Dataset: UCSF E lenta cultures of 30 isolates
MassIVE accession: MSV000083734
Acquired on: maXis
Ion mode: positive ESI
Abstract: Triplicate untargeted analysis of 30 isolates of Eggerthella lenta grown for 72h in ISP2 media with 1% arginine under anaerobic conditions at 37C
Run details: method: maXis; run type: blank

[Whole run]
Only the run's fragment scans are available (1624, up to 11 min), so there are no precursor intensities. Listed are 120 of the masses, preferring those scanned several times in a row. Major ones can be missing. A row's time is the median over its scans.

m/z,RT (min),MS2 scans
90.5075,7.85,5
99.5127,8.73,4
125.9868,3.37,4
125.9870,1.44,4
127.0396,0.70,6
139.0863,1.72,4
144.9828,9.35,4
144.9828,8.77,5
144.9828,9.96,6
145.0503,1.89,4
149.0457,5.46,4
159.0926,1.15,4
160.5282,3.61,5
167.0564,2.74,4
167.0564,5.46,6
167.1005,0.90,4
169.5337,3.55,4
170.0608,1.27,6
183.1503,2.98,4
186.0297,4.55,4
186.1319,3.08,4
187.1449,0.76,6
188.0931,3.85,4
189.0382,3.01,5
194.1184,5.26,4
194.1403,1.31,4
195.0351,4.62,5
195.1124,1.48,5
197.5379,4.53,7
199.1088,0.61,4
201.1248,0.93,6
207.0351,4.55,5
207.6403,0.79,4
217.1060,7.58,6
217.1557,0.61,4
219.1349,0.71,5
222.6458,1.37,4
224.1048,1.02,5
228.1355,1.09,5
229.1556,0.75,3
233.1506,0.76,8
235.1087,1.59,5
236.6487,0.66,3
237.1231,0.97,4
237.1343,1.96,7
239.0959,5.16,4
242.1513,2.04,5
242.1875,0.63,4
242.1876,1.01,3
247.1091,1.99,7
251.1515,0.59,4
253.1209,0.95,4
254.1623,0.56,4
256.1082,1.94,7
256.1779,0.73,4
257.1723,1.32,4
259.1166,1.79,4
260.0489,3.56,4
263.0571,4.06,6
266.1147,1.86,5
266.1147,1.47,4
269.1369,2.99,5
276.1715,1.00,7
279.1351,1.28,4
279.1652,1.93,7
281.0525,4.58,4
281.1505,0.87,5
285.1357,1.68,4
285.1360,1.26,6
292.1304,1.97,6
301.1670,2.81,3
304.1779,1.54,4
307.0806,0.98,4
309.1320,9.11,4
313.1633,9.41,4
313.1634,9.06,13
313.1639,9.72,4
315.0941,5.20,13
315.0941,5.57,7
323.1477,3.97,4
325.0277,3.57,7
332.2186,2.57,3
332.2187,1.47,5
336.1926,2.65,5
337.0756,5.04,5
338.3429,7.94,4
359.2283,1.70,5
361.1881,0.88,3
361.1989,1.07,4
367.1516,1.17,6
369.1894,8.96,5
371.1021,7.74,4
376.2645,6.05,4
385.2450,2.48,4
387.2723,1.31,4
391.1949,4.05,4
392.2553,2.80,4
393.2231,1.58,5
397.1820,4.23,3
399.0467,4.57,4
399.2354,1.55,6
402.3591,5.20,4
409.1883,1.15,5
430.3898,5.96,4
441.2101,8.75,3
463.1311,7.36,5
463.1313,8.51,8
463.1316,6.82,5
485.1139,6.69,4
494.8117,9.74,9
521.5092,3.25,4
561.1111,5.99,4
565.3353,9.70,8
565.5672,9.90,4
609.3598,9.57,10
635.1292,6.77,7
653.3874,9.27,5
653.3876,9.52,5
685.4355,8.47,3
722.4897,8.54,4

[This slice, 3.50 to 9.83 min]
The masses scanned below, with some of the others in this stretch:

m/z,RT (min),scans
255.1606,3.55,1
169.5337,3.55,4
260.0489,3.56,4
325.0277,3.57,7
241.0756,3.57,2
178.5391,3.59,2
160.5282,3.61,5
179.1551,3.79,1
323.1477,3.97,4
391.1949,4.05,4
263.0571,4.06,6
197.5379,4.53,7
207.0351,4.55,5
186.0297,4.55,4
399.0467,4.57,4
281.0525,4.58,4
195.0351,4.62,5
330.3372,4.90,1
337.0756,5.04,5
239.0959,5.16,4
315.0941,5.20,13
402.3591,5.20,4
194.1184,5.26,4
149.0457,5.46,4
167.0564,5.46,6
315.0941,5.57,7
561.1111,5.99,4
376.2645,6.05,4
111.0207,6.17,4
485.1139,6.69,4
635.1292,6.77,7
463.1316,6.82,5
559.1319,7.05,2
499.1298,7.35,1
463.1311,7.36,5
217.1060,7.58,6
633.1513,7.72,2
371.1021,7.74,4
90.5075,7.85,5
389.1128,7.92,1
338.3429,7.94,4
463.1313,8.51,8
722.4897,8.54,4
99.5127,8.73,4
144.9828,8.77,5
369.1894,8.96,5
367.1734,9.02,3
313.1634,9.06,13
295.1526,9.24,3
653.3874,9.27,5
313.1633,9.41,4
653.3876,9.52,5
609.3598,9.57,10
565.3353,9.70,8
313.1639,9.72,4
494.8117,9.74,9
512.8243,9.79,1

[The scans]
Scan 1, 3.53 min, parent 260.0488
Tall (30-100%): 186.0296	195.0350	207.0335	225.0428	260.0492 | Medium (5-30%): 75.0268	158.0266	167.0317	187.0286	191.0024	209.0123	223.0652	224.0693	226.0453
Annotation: Reads as metal adduct ion. (p = 0.54)

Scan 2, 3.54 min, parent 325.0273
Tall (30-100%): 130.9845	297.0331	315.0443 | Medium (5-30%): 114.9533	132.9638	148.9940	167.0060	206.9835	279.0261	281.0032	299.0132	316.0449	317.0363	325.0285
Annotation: Probably not a sample metabolite as such: calcium adduct ion, CaC9H17O8S+. (p = 0.61)

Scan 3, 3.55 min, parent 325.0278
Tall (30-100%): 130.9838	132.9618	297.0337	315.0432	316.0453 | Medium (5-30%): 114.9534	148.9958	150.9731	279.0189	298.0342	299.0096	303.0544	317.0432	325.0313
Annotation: Probably not a sample metabolite as such: calcium adduct ion, CaC9H17O8S+. (p = 0.61)

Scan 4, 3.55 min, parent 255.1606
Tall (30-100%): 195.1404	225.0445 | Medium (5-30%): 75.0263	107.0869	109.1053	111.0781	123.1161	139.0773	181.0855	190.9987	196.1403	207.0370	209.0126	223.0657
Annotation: Tentative composition C14H23O4+. A better scan would help confirm this. Some main peaks are unassigned, so the spectrum may be mixed.

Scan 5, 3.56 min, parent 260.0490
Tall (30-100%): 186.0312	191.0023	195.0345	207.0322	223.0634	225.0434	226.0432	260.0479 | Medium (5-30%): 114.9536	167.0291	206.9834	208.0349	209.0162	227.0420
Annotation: Reads as metal adduct ion. (p = 0.54)

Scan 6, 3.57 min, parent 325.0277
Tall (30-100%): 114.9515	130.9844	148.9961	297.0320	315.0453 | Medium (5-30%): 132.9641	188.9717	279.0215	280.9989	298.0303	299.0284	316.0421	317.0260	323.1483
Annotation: Probably not a sample metabolite as such: calcium adduct ion, CaC9H17O8S+. (p = 0.61)

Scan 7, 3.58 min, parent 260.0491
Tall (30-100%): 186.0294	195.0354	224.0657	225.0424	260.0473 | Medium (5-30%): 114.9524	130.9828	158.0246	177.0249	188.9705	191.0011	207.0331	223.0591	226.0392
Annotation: Reads as metal adduct ion. (p = 0.54)

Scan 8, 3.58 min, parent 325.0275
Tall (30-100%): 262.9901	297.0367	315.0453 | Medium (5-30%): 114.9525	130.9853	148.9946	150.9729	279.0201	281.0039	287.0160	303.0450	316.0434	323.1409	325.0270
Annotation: Probably not a sample metabolite as such: calcium adduct ion, CaC9H17O8S+. (p = 0.61)

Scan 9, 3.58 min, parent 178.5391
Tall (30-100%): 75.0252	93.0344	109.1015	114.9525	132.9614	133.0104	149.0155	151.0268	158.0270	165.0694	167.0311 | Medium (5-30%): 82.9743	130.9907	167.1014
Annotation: No confident formula. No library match.

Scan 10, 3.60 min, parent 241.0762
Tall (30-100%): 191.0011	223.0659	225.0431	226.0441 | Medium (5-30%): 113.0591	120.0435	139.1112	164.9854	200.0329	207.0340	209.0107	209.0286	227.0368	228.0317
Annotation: Reads as siloxane background ion. A better scan would help confirm this. (p = 0.93)

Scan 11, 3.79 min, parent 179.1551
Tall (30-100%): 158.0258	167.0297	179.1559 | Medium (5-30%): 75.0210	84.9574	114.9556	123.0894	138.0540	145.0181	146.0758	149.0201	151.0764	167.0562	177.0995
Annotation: Tentative composition C11H19N2+. A better scan would help confirm this. Some main peaks are unassigned, so the spectrum may be mixed.

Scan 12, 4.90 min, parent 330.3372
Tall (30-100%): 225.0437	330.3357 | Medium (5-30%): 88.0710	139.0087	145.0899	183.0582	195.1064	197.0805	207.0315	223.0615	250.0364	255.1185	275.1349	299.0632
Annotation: Tentative composition C20H44NO2+. Some main peaks are unassigned, so the spectrum may be mixed.

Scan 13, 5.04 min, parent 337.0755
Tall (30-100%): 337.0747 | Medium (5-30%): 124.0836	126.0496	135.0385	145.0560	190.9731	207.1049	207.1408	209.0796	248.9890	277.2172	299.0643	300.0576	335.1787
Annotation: No confident formula. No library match.

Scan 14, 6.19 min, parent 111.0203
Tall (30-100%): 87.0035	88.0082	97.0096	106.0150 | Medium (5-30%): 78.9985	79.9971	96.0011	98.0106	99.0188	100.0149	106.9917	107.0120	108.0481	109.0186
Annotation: No confident formula. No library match.

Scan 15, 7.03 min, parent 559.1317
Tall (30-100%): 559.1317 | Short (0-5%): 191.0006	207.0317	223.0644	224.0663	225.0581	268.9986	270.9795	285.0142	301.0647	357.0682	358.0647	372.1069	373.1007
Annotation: No confident formula. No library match.

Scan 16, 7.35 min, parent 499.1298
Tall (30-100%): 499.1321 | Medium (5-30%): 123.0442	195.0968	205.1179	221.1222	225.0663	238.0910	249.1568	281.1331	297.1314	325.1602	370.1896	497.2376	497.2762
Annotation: No confident formula. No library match.

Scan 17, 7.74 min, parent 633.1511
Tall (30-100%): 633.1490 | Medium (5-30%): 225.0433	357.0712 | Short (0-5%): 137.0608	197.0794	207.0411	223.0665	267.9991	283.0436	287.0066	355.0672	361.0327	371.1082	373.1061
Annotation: Small ions: 137.0608 C8H9O2+. No confident formula. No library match.

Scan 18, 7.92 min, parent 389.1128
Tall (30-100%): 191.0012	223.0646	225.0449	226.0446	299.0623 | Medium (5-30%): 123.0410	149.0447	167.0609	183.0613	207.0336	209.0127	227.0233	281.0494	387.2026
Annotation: No confident formula. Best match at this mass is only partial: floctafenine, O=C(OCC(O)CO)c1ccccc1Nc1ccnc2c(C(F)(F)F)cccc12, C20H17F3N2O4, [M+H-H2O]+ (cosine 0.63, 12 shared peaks).

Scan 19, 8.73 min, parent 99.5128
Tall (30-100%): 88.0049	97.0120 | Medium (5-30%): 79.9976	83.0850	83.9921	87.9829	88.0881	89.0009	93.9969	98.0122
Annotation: No confident formula. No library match.

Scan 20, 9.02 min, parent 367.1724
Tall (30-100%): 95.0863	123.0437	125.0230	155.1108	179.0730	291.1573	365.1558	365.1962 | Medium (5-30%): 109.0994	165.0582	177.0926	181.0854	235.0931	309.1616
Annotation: Tentative composition C19H23N6S+. A better scan would help confirm this. Some main peaks are unassigned, so the spectrum may be mixed.

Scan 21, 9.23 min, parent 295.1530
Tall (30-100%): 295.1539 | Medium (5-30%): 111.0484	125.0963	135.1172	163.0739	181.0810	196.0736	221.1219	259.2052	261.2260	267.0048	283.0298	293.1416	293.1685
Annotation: Tentative composition C14H24NaO5+. The call may need more than this one scan.

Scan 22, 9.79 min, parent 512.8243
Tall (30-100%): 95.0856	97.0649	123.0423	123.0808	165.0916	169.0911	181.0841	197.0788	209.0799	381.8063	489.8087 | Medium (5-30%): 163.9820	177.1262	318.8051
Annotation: Small ions: 95.0856 C7H11+. No confident formula. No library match.

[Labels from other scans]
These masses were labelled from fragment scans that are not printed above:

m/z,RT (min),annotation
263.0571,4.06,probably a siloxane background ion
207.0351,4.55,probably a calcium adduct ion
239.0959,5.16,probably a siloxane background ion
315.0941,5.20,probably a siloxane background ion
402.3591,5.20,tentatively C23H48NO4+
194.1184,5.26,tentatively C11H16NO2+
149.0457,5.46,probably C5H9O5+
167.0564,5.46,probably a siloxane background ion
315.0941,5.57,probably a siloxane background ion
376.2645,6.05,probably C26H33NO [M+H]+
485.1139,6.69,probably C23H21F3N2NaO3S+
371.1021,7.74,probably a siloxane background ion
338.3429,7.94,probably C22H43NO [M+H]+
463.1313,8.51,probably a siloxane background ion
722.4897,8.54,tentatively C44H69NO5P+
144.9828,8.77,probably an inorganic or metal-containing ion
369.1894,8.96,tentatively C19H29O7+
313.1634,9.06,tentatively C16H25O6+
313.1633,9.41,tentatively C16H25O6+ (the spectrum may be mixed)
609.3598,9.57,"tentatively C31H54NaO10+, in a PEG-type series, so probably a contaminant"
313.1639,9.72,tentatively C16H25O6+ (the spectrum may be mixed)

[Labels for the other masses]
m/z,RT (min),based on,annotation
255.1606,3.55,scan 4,tentatively C14H23O4+ (the spectrum may be mixed)
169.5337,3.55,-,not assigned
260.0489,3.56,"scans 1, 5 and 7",probably a metal adduct ion
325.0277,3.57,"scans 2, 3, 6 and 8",probably a calcium adduct ion
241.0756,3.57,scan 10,probably a siloxane background ion
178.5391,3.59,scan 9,not assigned
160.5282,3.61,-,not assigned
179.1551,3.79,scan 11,tentatively C11H19N2+ (the spectrum may be mixed)
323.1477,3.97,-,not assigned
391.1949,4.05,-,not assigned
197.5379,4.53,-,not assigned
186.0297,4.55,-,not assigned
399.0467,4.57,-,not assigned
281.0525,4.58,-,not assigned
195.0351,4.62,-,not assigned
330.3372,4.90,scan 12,tentatively C20H44NO2+ (the spectrum may be mixed)
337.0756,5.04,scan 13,not assigned
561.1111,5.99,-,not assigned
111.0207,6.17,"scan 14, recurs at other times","not assigned (perhaps background, or a peak's tail)"
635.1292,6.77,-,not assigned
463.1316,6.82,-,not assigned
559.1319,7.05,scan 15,not assigned
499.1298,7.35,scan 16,not assigned
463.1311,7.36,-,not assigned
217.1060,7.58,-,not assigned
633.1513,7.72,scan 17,not assigned
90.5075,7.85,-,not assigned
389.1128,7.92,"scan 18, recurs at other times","not assigned (perhaps background, or a peak's tail)"
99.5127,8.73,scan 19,not assigned
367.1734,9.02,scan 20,tentatively C19H23N6S+ (the spectrum may be mixed)
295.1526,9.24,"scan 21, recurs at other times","tentatively C14H24NaO5+ (perhaps background, or a peak's tail)"
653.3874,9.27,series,"likely a PEG-type polymer or detergent, one of a series 44.026 Da apart in neutral mass"
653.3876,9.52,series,"likely a PEG-type polymer or detergent, one of a series 44.026 Da apart in neutral mass"
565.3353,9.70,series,"likely a PEG-type polymer or detergent, one of a series 44.026 Da apart in neutral mass"
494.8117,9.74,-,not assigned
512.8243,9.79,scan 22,not assigned